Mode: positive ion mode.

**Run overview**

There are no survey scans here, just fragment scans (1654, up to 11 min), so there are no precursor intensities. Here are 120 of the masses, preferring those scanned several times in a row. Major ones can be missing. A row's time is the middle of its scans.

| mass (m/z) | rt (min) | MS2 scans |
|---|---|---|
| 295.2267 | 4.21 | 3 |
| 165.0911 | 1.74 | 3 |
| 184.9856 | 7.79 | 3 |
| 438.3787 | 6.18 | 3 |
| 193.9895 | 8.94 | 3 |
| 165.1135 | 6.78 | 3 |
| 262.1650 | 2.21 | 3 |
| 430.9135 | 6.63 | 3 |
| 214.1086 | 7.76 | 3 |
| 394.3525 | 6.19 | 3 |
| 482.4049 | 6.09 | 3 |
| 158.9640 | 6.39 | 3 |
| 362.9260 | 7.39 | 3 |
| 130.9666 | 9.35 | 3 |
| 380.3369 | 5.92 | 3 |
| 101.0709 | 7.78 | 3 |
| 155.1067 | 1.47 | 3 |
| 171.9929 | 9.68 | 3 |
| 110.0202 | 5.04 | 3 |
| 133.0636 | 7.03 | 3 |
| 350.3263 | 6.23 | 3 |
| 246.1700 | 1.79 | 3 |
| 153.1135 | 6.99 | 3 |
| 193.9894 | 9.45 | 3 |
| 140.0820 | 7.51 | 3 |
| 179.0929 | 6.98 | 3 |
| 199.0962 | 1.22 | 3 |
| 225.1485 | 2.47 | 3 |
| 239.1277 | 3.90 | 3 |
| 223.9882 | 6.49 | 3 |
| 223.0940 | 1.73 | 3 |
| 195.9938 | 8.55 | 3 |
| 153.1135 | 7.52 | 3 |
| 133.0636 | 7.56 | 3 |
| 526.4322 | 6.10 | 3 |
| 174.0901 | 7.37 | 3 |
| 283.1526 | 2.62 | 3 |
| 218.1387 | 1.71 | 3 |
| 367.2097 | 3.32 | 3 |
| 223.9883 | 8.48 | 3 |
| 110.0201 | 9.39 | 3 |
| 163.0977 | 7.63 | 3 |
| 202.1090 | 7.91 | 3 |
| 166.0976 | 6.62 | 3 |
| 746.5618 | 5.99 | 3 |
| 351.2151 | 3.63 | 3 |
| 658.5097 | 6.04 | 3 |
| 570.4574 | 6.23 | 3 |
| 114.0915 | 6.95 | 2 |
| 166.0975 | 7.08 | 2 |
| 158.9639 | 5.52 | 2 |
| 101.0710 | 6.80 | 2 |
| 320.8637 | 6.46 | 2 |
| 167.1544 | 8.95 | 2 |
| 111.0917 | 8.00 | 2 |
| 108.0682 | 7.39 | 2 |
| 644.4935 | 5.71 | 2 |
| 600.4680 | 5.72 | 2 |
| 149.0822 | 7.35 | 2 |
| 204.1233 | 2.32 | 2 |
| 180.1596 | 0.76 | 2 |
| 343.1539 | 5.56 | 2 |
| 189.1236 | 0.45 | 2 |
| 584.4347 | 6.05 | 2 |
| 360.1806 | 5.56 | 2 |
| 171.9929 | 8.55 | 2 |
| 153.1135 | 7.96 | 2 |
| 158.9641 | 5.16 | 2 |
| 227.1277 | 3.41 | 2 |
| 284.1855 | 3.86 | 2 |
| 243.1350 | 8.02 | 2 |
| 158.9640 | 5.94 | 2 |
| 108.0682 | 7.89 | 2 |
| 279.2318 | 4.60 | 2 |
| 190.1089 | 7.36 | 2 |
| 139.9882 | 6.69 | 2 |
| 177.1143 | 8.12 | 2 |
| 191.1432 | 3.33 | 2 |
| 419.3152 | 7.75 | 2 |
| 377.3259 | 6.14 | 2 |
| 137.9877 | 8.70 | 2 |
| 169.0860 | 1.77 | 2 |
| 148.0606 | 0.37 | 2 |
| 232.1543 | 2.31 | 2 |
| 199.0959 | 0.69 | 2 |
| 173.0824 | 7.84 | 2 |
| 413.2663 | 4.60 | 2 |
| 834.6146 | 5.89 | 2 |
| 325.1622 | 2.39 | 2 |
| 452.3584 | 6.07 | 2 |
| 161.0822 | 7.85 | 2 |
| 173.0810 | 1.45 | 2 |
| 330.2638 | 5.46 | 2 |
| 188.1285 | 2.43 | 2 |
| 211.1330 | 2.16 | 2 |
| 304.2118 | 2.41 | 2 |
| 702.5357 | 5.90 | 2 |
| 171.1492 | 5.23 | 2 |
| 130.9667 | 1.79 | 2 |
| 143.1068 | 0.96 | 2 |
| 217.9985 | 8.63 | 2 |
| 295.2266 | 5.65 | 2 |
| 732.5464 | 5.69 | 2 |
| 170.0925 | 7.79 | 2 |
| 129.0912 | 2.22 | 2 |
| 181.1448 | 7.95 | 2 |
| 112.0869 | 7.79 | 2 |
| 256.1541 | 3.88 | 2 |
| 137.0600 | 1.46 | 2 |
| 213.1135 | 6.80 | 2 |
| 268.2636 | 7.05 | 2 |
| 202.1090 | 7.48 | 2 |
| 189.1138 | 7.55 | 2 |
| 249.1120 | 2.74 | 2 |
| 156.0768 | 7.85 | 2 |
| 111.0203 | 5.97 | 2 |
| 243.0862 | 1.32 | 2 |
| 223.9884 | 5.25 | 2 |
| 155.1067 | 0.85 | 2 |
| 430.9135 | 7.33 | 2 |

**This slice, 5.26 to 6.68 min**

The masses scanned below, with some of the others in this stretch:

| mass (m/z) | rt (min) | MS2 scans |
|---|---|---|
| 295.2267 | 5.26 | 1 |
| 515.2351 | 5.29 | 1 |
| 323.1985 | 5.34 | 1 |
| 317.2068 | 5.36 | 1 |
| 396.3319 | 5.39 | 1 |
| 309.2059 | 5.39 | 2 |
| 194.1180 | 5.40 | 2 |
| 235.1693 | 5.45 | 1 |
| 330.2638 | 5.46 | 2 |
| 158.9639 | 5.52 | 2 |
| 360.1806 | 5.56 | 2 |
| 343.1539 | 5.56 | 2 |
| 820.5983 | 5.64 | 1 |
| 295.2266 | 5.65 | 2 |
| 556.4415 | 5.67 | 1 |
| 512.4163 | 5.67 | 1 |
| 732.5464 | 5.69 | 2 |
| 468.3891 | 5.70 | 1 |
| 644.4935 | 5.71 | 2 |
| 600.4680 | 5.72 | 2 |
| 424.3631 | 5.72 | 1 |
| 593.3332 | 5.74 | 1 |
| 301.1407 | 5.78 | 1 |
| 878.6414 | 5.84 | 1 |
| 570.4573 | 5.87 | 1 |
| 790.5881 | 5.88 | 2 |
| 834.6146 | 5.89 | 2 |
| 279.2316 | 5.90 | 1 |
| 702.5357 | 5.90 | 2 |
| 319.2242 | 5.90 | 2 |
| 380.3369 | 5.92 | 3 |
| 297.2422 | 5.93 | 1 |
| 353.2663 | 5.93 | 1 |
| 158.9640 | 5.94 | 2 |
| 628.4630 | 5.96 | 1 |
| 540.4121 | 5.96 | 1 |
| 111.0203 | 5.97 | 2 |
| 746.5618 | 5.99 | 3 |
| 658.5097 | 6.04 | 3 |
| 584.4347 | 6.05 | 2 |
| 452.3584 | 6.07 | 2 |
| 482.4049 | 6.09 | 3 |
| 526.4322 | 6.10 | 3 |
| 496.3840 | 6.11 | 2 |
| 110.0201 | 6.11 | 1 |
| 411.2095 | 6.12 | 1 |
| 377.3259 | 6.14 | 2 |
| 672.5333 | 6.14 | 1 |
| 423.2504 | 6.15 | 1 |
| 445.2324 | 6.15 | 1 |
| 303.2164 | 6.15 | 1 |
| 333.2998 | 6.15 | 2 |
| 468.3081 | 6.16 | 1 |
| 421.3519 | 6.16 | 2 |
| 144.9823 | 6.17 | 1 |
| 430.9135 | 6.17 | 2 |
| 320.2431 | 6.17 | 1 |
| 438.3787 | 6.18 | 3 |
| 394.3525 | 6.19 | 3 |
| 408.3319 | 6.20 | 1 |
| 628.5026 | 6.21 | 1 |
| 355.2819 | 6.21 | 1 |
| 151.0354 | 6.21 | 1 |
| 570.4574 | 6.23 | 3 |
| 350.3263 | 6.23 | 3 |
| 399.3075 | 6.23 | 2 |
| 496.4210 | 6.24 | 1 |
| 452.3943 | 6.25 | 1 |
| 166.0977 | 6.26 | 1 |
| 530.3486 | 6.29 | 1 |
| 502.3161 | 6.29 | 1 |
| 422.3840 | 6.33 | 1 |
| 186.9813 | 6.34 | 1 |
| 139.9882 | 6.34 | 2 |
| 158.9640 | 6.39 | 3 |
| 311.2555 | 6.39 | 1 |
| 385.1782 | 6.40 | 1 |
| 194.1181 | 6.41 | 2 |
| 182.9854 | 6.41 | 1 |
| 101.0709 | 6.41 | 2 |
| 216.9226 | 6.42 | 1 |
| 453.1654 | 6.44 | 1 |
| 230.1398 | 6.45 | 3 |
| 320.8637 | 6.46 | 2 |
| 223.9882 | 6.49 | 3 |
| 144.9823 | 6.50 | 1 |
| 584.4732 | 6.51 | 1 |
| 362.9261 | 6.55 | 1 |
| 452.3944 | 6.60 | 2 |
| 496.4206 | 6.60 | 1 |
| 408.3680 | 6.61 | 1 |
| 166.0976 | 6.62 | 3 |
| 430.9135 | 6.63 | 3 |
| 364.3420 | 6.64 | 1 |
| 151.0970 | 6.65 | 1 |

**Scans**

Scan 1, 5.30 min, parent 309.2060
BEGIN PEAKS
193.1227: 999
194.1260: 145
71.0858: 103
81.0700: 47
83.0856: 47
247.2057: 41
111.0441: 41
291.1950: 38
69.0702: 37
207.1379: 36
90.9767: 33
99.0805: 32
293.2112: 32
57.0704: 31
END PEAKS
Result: Likely formula C18H28O4 ([M+H]+, ion C18H29O4+). (p = 0.83).
Assigned peaks:
71.0858 = C5H11+
81.0700 = C6H9+
83.0856 = C6H11+
111.0441 = C6H7O2+
193.1227 = C12H17O2+
247.2057 = C17H27O+ (CH2O3 lost)

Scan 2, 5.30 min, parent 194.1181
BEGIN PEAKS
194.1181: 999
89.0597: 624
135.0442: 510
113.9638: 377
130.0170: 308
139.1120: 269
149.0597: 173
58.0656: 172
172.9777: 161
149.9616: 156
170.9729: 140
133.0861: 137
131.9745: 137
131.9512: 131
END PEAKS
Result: Best ion formula, uncertain: C11H16NO2+. This scan alone may not settle the call.

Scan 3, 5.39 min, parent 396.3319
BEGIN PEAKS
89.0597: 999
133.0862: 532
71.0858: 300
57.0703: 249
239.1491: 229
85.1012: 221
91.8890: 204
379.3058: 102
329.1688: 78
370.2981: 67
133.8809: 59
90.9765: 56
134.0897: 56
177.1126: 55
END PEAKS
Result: Tentatively 2-[2-[2-[2-(2-decoxyethoxy)ethoxy]ethoxy]ethoxy]ethanol, CCCCCCCCCCOCCOCCOCCOCCOCCO or a related isomer (C20H42O6, [M+NH4]+). (p = 0.50). Class: Organooxygen compounds.
Assigned peaks:
57.0703 = C4H9+
71.0858 = C5H11+
85.1012 = C6H13+
89.0597 = C4H9O2+
133.0862 = C6H13O3+
177.1126 = C8H17O4+
239.1491 = C10H23O6+
379.3058 = C20H43O6+ (NH3 lost)

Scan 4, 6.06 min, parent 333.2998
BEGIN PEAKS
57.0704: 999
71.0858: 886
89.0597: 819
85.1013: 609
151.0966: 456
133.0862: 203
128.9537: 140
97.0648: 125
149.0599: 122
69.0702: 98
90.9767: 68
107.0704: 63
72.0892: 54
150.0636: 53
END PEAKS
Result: Tentatively 2-[2-(2-tridecoxyethoxy)ethoxy]ethanol, CCCCCCCCCCCCCOCCOCCOCCO or a related isomer (C19H40O4, [M+H]+). (p = 0.63). Class: Organooxygen compounds.
Assigned peaks:
57.0704 = C4H9+
69.0702 = C5H9+
71.0858 = C5H11+
85.1013 = C6H13+
97.0648 = C6H9O+
107.0704 = C4H11O3+
151.0966 = C6H15O4+

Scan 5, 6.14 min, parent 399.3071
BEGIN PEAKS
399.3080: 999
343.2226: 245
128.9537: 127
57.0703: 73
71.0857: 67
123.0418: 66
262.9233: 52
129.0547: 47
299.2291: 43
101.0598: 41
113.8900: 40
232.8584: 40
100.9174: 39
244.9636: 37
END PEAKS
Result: Best ion formula, uncertain: C21H44NaO5+. This ion alone may not settle the call.

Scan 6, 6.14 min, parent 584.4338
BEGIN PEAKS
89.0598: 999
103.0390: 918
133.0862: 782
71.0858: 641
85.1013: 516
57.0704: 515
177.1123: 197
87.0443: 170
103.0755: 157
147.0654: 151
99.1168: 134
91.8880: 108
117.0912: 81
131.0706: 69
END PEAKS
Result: Fragments with one fitting formula: 147.0654 C6H11O4+, 133.0862 C6H13O3+, 131.0706 C6H11O3+, 117.0912 C6H13O2+, 103.0755 C5H11O2+, 103.0390 C4H7O3+, 99.1168 C7H15+, 89.0598 C4H9O2+, 87.0443 C4H7O2+, 85.1013 C6H13+, 71.0858 C5H11+, 57.0704 C4H9+. Possible markers: 133.0862 (polyethylene glycol unit), 89.0598 (polyethylene glycol unit).

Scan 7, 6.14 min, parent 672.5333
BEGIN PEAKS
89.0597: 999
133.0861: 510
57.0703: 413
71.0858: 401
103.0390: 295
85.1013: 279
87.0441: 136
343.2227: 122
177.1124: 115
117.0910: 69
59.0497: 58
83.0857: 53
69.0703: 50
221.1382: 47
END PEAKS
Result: Fragments with one fitting formula: 133.0861 C6H13O3+, 117.0910 C6H13O2+, 103.0390 C4H7O3+, 89.0597 C4H9O2+, 87.0441 C4H7O2+, 85.1013 C6H13+, 83.0857 C6H11+, 71.0858 C5H11+, 69.0703 C5H9+, 59.0497 C3H7O+, 57.0703 C4H9+. Possible markers: 133.0861 (polyethylene glycol unit), 89.0597 (polyethylene glycol unit).

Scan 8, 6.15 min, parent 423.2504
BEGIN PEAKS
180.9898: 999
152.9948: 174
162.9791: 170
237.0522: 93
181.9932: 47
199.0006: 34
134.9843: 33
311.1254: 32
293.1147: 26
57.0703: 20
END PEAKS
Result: Tentatively dibutyl 2-dibutoxyphosphorylbutanedioate, CCCCOC(=O)CC(C(=O)OCCCC)P(=O)(OCCCC)OCCCC (C20H39O7P, [M+H]+). (p = 0.63). Class: Organic phosphonic acids and derivatives.
Chance of each structure for C20H39O7P [M+H]+:
dibutyl 2-dibutoxyphosphorylbutanedioate, CCCCOC(=O)CC(C(=O)OCCCC)P(=O)(OCCCC)OCCCC, p=0.63
something else, p=0.37
Assigned peaks:
152.9948 = C3H6O5P+
162.9791 = C4H4O5P+
180.9898 = C4H6O6P+
237.0522 = C8H14O6P+

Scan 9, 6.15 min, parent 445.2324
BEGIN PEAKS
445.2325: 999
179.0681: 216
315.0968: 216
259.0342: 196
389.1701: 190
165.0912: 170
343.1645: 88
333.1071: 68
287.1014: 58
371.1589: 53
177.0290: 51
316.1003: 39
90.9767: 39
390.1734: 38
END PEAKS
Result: Comes out with scan 8, and together they fit one molecule, C20H39O7P, as [M+H]+ there and [M+Na]+ here. Tentatively dibutyl 2-dibutoxyphosphorylbutanedioate, CCCCOC(=O)CC(C(=O)OCCCC)P(=O)(OCCCC)OCCCC (C20H39O7P, [M+Na]+). (p = 0.52). Class: Organic phosphonic acids and derivatives.
Chance of each structure for C20H39O7P [M+Na]+:
dibutyl 2-dibutoxyphosphorylbutanedioate, CCCCOC(=O)CC(C(=O)OCCCC)P(=O)(OCCCC)OCCCC, p=0.52
CC(C)COC(=O)CC(C(=O)OCC(C)C)P(=O)(OCC(C)C)OCC(C)C (in silico), p=0.06
something else, p=0.42
Assigned peaks:
165.0912 = C10H13O2+
177.0290 = C4H11NaO4P+
179.0681 = C8H12NaO3+
259.0342 = C8H13NaO6P+
287.1014 = C11H21NaO5P+
315.0968 = C12H21NaO6P+
333.1071 = C12H23NaO7P+
343.1645 = C15H29NaO5P+
371.1589 = C16H29NaO6P+ (C4H10O lost)
389.1701 = C16H31NaO7P+ (C4H8 lost)
445.2325 = precursor

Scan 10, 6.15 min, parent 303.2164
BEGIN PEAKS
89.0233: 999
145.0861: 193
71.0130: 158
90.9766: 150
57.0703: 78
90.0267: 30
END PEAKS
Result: Tentatively dibutyl 2-butoxybutanedioate, CCCCOC(=O)CC(OCCCC)C(=O)OCCCC (C16H30O5, [M+H]+). (p = 0.59).
Chance of each structure for C16H30O5 [M+H]+:
dibutyl 2-butoxybutanedioate, CCCCOC(=O)CC(OCCCC)C(=O)OCCCC, p=0.59
bis(2-methylpropyl) 2-(2-methylpropoxy)butanedioate, CC(C)COC(=O)CC(OCC(C)C)C(=O)OCC(C)C, p=0.09
something else, p=0.32
Assigned peaks:
57.0703 = C4H9+
71.0130 = C3H3O2+
89.0233 = C3H5O3+
145.0861 = C7H13O3+

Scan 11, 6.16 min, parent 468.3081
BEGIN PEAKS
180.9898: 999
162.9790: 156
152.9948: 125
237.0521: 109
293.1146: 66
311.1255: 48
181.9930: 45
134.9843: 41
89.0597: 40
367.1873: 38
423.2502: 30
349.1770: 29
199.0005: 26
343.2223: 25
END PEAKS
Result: Likely formula C22H43O7P ([M+NH4]+, ion C22H47NO7P+). (p = 0.74).
Assigned peaks:
134.9843 = C3H4O4P+
152.9948 = C3H6O5P+
162.9790 = C4H4O5P+
180.9898 = C4H6O6P+
237.0521 = C8H14O6P+
311.1255 = C12H24O7P+

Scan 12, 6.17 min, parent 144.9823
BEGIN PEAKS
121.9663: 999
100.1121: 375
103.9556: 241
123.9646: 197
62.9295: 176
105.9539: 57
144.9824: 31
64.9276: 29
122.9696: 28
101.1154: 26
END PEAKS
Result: Likely inorganic or metal-containing ion. (p = 0.80)

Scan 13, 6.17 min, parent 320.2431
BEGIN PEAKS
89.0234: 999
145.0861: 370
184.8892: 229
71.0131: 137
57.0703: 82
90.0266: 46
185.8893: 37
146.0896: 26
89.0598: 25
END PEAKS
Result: Comes out with scan 10, and together they fit one molecule, C16H30O5, as [M+H]+ there and [M+NH4]+ here. Tentatively dibutyl 2-butoxybutanedioate, CCCCOC(=O)CC(OCCCC)C(=O)OCCCC (C16H30O5, [M+NH4]+). (p = 0.53).
Chance of each structure for C16H30O5 [M+NH4]+:
dibutyl 2-butoxybutanedioate, CCCCOC(=O)CC(OCCCC)C(=O)OCCCC, p=0.53
bis(2-methylpropyl) 2-(2-methylpropoxy)butanedioate, CC(C)COC(=O)CC(OCC(C)C)C(=O)OCC(C)C, p=0.15
bis(2-methylpropyl) 2-butoxybutanedioate, CCCCOC(CC(=O)OCC(C)C)C(=O)OCC(C)C, p=0.04
something else, p=0.28
Assigned peaks:
57.0703 = C4H9+
71.0131 = C3H3O2+
89.0234 = C3H5O3+
145.0861 = C7H13O3+

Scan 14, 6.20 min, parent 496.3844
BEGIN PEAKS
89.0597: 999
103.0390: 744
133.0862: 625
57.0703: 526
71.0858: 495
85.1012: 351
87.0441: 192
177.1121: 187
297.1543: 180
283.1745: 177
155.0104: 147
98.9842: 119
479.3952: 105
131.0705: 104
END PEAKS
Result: Tentatively CCCCCCCCCCCCCOCCOCCOCCOCCOCCOCC(=O)O or a related isomer (C25H50O8, [M+NH4]+). (p = 0.58). Class: Carboxylic acids and derivatives.
Assigned peaks:
57.0703 = C4H9+
71.0858 = C5H11+
85.1012 = C6H13+
87.0441 = C4H7O2+
89.0597 = C4H9O2+
103.0390 = C4H7O3+
131.0705 = C6H11O3+
133.0862 = C6H13O3+
177.1121 = C8H17O4+
283.1745 = C12H27O7+
297.1543 = C12H25O8+

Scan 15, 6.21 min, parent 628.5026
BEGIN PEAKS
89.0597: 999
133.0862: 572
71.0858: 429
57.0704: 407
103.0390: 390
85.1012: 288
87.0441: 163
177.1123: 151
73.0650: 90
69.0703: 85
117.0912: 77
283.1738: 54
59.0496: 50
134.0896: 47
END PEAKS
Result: Fragments with one fitting formula: 133.0862 C6H13O3+, 117.0912 C6H13O2+, 103.0390 C4H7O3+, 89.0597 C4H9O2+, 87.0441 C4H7O2+, 85.1012 C6H13+, 73.0650 C4H9O+, 71.0858 C5H11+, 69.0703 C5H9+, 59.0496 C3H7O+, 57.0704 C4H9+. Possible markers: 133.0862 (polyethylene glycol unit), 89.0597 (polyethylene glycol unit).

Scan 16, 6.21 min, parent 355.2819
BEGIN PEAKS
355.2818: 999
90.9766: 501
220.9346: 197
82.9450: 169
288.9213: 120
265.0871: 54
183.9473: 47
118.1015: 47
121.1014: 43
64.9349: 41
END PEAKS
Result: Comes out with scan 4, and the two masses fit one molecule, C19H40O4, as [M+H]+ there and [M+Na]+ here. The ion is then C19H40NaO4+.

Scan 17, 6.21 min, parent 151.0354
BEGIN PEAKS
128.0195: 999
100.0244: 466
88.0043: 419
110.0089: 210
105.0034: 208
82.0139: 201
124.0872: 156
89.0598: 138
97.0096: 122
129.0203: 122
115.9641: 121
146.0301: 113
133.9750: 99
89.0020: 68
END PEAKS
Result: Reads as magnesium adduct ion (MgC5H7N2O2+). This scan alone may not settle the call. (p = 0.77)

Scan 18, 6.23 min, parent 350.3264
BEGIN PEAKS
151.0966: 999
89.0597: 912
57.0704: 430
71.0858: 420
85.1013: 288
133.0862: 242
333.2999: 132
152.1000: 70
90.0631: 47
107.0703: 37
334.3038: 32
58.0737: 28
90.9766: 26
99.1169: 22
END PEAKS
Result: Appears at about the same time as scan 4, and the two masses fit one molecule, C19H40O4, as [M+H]+ there and [M+NH4]+ here. Tentatively 2-[2-(2-tridecoxyethoxy)ethoxy]ethanol, CCCCCCCCCCCCCOCCOCCOCCO or a related isomer (C19H40O4, [M+NH4]+). (p = 0.59).
Assigned peaks:
57.0704 = C4H9+
71.0858 = C5H11+
85.1013 = C6H13+
151.0966 = C6H15O4+
333.2999 = C19H41O4+ (NH3 lost)

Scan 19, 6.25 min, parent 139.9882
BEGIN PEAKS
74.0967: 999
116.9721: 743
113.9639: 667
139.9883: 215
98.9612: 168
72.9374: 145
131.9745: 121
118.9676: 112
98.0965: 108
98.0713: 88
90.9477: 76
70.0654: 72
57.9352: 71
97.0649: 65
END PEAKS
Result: Likely inorganic or metal-containing ion. This scan alone may not settle the call. (p = 0.78)

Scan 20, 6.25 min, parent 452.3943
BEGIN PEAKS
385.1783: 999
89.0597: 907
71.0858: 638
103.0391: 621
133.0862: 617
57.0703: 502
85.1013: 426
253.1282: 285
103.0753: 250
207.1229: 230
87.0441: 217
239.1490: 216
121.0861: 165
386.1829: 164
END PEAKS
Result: Ion formula C24H54NO6+; adduct and structure open. (p = 0.99).
Assigned peaks:
57.0703 = C4H9+
71.0858 = C5H11+
85.1013 = C6H13+
87.0441 = C4H7O2+
103.0391 = C4H7O3+
103.0753 = C5H11O2+
121.0861 = C5H13O3+
207.1229 = C9H19O5+
239.1490 = C10H23O6+

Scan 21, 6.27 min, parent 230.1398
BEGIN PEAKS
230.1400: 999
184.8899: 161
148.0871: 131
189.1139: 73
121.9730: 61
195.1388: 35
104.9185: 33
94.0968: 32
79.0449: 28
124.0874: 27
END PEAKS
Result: Best ion formula, uncertain: C12H16N5+. The call may need more than this one scan.

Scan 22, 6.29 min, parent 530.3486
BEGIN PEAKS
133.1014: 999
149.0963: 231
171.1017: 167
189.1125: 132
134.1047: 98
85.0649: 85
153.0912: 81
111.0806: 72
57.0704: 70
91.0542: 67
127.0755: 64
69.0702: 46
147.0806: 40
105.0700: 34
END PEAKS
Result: Likely formula C31H44O6 ([M+NH4]+, ion C31H48NO6+). (p = 0.89). Class: Benzene and substituted derivatives.
Assigned peaks:
57.0704 = C4H9+
69.0702 = C5H9+
85.0649 = C5H9O+
91.0542 = C7H7+
111.0806 = C7H11O+
127.0755 = C7H11O2+
133.1014 = C10H13+
147.0806 = C10H11O+
149.0963 = C10H13O+
153.0912 = C9H13O2+
171.1017 = C9H15O3+
189.1125 = C9H17O4+

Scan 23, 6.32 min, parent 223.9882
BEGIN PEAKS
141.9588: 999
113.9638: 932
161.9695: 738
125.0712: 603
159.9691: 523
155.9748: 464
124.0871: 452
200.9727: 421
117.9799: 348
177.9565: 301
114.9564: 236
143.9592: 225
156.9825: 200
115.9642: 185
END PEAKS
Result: Likely inorganic or metal-containing ion. (p = 0.80)

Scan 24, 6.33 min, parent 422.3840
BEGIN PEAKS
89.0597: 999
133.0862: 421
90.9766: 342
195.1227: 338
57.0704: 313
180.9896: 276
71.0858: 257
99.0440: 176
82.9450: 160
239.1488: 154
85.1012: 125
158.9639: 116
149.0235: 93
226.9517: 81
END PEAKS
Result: Tentatively 2-[2-[2-(2-pentadecoxyethoxy)ethoxy]ethoxy]ethanol, CCCCCCCCCCCCCCCOCCOCCOCCOCCO or a related isomer (C23H48O5, [M+NH4]+). (p = 0.55). Class: Organooxygen compounds.
Assigned peaks:
57.0704 = C4H9+
71.0858 = C5H11+
85.1012 = C6H13+
99.0440 = C5H7O2+
195.1227 = C8H19O5+

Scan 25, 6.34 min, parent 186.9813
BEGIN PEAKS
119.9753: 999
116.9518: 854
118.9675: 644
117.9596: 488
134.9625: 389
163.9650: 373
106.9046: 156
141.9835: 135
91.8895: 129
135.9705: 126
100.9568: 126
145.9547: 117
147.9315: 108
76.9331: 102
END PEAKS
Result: Likely inorganic or metal-containing ion. (p = 0.80)

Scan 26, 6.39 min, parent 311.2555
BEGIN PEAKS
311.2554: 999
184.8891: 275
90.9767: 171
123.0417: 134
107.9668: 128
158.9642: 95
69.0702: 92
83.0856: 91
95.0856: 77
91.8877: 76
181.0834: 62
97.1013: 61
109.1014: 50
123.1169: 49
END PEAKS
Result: Ion formula C17H36NaO3+; adduct and structure open. This ion alone may not settle the call.

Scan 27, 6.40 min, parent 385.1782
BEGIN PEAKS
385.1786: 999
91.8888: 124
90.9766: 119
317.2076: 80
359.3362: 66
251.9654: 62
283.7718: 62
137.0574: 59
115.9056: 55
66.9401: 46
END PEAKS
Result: Best ion formula, uncertain: C21H30KO4+. This scan alone may not settle the call.

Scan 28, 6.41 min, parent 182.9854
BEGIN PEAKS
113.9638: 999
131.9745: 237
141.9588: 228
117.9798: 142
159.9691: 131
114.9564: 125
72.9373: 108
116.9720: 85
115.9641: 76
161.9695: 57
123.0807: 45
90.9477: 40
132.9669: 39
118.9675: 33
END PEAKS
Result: Likely inorganic or metal-containing ion. (p = 0.80)

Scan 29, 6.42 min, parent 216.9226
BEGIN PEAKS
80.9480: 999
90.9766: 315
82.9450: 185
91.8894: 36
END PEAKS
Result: Reads as salt cluster ion (C2O2ClF3Na3+). (p = 0.97)

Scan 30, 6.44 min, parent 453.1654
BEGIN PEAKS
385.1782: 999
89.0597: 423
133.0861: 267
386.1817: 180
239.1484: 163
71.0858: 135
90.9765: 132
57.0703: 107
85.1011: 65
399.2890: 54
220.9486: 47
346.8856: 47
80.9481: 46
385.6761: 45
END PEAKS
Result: Best ion formula, uncertain: C22H31KNaO6+. This ion alone may not settle the call. (p = 0.52).
Assigned peaks:
57.0703 = C4H9+
71.0858 = C5H11+
85.1011 = C6H13+
239.1484 = C10H23O6+
385.1782 = C21H30KO4+ (CHNaO2 lost)

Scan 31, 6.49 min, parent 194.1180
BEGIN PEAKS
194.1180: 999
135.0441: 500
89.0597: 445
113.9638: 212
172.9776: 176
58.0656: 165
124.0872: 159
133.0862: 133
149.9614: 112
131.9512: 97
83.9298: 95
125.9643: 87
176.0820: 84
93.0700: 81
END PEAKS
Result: Likely formula C11H15NO2 ([M+H]+, ion C11H16NO2+). This scan alone may not settle the call. (p = 0.78).
Assigned peaks:
58.0656 = C3H8N+
93.0700 = C7H9+
135.0441 = C8H7O2+ (C3H9N lost)
194.1180 = precursor

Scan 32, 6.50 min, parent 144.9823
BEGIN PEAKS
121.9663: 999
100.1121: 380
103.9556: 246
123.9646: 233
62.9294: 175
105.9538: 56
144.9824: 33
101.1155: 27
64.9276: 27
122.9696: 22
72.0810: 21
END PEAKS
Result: Likely inorganic or metal-containing ion. (p = 0.80)

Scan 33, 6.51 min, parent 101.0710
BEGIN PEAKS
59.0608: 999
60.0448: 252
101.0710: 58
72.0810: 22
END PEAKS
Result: Likely formula C4H8N2O ([M+H]+, ion C4H9N2O+). (p = 0.80).
Chance of each structure for C4H8N2O [M+H]+:
N-(1-aminoethenyl)acetamide, C=C(N)NC(C)=O, p=0.19
N-(methyliminomethyl)acetamide, CN=CNC(C)=O, p=0.07
something else, p=0.74
Assigned peaks:
59.0608 = C2H7N2+ (C2H2O lost)
60.0448 = C2H6NO+ (C2H3N lost)
101.0710 = precursor

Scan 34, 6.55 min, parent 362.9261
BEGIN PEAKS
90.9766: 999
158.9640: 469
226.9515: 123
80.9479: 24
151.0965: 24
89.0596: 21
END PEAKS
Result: Likely salt cluster ion. (p = 0.94)

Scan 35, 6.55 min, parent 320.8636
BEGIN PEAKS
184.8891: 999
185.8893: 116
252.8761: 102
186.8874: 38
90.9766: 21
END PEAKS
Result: Likely inorganic or metal-containing ion. (p = 0.80)

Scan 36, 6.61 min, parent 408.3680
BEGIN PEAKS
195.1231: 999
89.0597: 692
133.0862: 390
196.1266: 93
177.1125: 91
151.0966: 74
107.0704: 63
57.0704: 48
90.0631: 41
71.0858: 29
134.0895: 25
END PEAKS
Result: Tentatively 2-[2-[2-(2-tetradecoxyethoxy)ethoxy]ethoxy]ethanol, CCCCCCCCCCCCCCOCCOCCOCCOCCO or a related isomer (C22H46O5, [M+NH4]+). (p = 0.63).
Assigned peaks:
57.0704 = C4H9+
107.0704 = C4H11O3+
151.0966 = C6H15O4+
195.1231 = C8H19O5+

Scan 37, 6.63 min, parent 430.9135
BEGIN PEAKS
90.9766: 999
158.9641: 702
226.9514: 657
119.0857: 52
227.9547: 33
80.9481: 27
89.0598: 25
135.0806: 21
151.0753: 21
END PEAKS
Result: Likely salt cluster ion. (p = 0.84)

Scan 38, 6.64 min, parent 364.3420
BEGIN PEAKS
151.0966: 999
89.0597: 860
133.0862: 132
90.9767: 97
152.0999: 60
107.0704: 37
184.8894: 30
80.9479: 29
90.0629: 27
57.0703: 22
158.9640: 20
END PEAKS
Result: Tentatively 2-[2-(2-tetradecoxyethoxy)ethoxy]ethanol, CCCCCCCCCCCCCCOCCOCCOCCO or a related isomer (C20H42O4, [M+NH4]+). (p = 0.52). Class: Organooxygen compounds.
Assigned peaks:
151.0966 = C6H15O4+

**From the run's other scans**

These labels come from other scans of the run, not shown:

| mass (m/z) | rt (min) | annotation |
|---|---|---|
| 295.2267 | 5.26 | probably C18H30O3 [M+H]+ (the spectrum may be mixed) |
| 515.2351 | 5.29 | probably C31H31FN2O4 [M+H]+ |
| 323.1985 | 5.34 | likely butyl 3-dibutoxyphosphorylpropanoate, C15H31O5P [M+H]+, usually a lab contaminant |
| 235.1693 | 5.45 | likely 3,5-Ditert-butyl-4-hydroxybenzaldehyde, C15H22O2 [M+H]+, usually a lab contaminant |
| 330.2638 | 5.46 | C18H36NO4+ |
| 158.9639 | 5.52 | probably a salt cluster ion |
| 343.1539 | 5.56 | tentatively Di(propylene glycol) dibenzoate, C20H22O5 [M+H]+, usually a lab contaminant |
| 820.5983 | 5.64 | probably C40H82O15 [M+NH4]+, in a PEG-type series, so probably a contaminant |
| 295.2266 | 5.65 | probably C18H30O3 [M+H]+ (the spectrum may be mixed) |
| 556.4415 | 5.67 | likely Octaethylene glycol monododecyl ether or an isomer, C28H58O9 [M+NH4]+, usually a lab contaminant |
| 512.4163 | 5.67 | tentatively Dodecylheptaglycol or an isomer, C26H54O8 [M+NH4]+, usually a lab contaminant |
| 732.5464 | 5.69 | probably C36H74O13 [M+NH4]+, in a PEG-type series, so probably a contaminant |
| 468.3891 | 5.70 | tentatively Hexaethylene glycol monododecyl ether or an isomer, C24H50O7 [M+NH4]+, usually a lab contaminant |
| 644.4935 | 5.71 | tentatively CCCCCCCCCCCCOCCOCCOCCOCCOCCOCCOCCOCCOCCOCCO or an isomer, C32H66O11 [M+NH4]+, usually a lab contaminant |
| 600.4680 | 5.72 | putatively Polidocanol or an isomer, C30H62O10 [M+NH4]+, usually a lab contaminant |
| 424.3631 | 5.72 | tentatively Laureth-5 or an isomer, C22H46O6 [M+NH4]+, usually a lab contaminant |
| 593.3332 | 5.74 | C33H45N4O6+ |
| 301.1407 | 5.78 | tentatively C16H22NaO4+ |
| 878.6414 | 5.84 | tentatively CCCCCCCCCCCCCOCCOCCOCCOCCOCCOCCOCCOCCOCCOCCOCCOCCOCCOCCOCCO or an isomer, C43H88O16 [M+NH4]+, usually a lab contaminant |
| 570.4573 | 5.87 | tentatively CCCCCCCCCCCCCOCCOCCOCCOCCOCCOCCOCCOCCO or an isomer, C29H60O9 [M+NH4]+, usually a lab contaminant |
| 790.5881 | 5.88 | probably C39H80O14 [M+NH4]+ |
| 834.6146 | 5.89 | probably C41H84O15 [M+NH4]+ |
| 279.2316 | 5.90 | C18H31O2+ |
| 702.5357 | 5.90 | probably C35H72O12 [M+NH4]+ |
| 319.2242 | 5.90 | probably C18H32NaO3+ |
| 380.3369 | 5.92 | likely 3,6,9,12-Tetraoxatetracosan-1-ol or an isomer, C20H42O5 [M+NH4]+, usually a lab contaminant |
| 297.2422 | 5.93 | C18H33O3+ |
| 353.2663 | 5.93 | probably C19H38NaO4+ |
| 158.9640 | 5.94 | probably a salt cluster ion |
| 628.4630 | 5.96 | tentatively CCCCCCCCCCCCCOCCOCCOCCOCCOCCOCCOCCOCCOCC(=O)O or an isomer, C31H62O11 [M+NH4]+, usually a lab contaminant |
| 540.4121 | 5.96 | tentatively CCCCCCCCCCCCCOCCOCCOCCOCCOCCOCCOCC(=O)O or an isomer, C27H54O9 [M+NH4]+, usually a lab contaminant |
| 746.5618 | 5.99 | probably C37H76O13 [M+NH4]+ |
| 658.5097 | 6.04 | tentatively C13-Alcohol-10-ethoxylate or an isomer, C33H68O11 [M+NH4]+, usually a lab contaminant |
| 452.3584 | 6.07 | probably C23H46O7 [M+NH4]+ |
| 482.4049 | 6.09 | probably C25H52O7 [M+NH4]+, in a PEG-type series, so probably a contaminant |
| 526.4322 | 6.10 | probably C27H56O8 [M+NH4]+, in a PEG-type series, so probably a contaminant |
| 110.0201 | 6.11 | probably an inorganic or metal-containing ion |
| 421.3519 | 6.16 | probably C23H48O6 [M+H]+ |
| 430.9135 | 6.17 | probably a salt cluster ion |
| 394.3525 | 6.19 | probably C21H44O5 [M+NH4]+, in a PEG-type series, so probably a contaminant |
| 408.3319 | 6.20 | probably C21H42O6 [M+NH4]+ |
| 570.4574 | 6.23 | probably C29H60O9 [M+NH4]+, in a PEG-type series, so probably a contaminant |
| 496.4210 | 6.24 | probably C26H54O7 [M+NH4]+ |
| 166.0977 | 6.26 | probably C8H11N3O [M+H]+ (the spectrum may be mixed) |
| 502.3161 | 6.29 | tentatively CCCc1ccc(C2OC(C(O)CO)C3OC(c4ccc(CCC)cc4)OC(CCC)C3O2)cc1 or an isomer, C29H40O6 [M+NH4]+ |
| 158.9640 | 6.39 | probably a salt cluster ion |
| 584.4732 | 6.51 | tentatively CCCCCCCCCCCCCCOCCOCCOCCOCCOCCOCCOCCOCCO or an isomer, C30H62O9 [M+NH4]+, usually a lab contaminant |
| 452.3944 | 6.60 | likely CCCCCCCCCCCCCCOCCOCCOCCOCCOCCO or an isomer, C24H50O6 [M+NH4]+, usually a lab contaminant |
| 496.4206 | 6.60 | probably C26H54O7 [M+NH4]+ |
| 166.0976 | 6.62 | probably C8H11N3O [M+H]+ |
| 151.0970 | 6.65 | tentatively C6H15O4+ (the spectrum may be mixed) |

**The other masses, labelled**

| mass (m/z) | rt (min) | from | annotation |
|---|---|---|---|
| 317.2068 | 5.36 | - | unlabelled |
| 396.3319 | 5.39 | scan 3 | tentatively 2-[2-[2-[2-(2-decoxyethoxy)ethoxy]ethoxy]ethoxy]ethanol or an isomer, C20H42O6 [M+NH4]+, usually a lab contaminant |
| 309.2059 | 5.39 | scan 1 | probably C18H28O4 [M+H]+ |
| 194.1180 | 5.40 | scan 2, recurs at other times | tentatively C11H16NO2+ (perhaps background, or a peak's tail) |
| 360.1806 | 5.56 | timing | probably [M+NH4]+ of the molecule that gives 343.1539 (tentatively Di(propylene glycol) dibenzoate), usually a lab contaminant |
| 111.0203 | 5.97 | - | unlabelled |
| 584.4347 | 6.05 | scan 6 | unlabelled |
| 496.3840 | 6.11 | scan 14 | tentatively CCCCCCCCCCCCCOCCOCCOCCOCCOCCOCC(=O)O or an isomer, C25H50O8 [M+NH4]+, usually a lab contaminant |
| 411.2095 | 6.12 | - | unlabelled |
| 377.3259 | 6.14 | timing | probably [M+H]+ of the molecule that gives 394.3525 (C21H44O5), in a PEG-type series, so probably a contaminant |
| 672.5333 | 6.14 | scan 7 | unlabelled |
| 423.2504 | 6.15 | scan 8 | tentatively dibutyl 2-dibutoxyphosphorylbutanedioate, C20H39O7P [M+H]+, usually a lab contaminant |
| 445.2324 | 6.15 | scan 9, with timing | probably [M+Na]+ of the molecule that gives 423.2504 (tentatively dibutyl 2-dibutoxyphosphorylbutanedioate), usually a lab contaminant |
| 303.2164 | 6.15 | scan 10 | tentatively dibutyl 2-butoxybutanedioate, C16H30O5 [M+H]+, usually a lab contaminant |
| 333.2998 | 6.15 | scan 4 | tentatively 2-[2-(2-tridecoxyethoxy)ethoxy]ethanol or an isomer, C19H40O4 [M+H]+, usually a lab contaminant |
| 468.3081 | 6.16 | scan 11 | probably C22H43O7P [M+NH4]+ |
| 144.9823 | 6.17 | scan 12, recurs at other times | probably an inorganic or metal-containing ion (perhaps background, or a peak's tail) |
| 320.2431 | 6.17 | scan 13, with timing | probably [M+NH4]+ of the molecule that gives 303.2164 (tentatively dibutyl 2-butoxybutanedioate), usually a lab contaminant |
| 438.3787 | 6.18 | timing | probably [M+NH4]+ of the molecule that gives 421.3519 (C23H48O6) |
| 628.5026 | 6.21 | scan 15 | unlabelled |
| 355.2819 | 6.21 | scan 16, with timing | probably [M+Na]+ of the molecule that gives 333.2998 (tentatively 2-[2-(2-tridecoxyethoxy)ethoxy]ethanol or an isomer), usually a lab contaminant |
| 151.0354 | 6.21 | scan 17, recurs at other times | probably a magnesium adduct ion (perhaps background, or a peak's tail) |
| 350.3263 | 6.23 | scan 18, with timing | probably [M+NH4]+ of the molecule that gives 333.2998 (tentatively 2-[2-(2-tridecoxyethoxy)ethoxy]ethanol or an isomer), usually a lab contaminant |
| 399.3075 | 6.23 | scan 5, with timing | probably [M+Na]+ of the molecule that gives 394.3525 (C21H44O5), in a PEG-type series, so probably a contaminant |
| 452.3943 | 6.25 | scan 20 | C24H54NO6+ |
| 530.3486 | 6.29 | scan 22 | probably C31H44O6 [M+NH4]+ |
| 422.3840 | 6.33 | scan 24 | tentatively 2-[2-[2-(2-pentadecoxyethoxy)ethoxy]ethoxy]ethanol or an isomer, C23H48O5 [M+NH4]+, usually a lab contaminant |
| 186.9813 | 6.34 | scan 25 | probably an inorganic or metal-containing ion |
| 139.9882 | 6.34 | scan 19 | probably an inorganic or metal-containing ion |
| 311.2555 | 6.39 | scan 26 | probably C17H36NaO3+ |
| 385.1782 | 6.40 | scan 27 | tentatively C21H30KO4+ |
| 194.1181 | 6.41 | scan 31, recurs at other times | probably C11H15NO2 [M+H]+ (perhaps background, or a peak's tail) |
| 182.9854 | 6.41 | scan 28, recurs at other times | probably an inorganic or metal-containing ion (perhaps background, or a peak's tail) |
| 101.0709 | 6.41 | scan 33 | probably C4H8N2O [M+H]+ |
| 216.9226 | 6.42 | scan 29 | probably a salt cluster ion |
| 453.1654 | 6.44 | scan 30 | tentatively C22H31KNaO6+ |
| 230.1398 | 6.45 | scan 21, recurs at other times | tentatively C12H16N5+ (perhaps background, or a peak's tail) |
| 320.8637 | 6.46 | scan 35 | probably an inorganic or metal-containing ion |
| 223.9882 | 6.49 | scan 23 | probably an inorganic or metal-containing ion |
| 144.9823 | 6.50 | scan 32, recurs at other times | probably an inorganic or metal-containing ion (perhaps background, or a peak's tail) |
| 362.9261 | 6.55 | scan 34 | probably a salt cluster ion |
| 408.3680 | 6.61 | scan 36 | tentatively 2-[2-[2-(2-tetradecoxyethoxy)ethoxy]ethoxy]ethanol or an isomer, C22H46O5 [M+NH4]+, usually a lab contaminant |
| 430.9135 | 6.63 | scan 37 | probably a salt cluster ion |
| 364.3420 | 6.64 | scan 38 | tentatively 2-[2-(2-tetradecoxyethoxy)ethoxy]ethanol or an isomer, C20H42O4 [M+NH4]+, usually a lab contaminant |

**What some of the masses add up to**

- At 5.56 min, 2 masses probably come from one molecule, tentatively Di(propylene glycol) dibenzoate (C20H22O5), usually a lab contaminant: 343.1539 [M+H]+ and 360.1806 [M+NH4]+.
- At 6.15 min, 2 masses probably come from one molecule, tentatively dibutyl 2-dibutoxyphosphorylbutanedioate (C20H39O7P), usually a lab contaminant: 423.2504 [M+H]+ and 445.2324 [M+Na]+.
- At 6.15 min, 2 masses probably come from one molecule, tentatively dibutyl 2-butoxybutanedioate (C16H30O5), usually a lab contaminant: 303.2164 [M+H]+ and 320.2431 [M+NH4]+.
- At 6.15 min, 3 masses probably come from one molecule, tentatively 2-[2-(2-tridecoxyethoxy)ethoxy]ethanol or an isomer (C19H40O4), usually a lab contaminant: 333.2998 [M+H]+, 355.2819 [M+Na]+ and 350.3263 [M+NH4]+.
- At 6.16 min, 2 masses probably come from one molecule, C23H48O6: 421.3519 [M+H]+ and 438.3787 [M+NH4]+.
- At 6.19 min, 3 masses probably come from one molecule, C21H44O5, in a PEG-type series, so probably a contaminant: 394.3525 [M+NH4]+, 377.3259 [M+H]+ and 399.3075 [M+Na]+.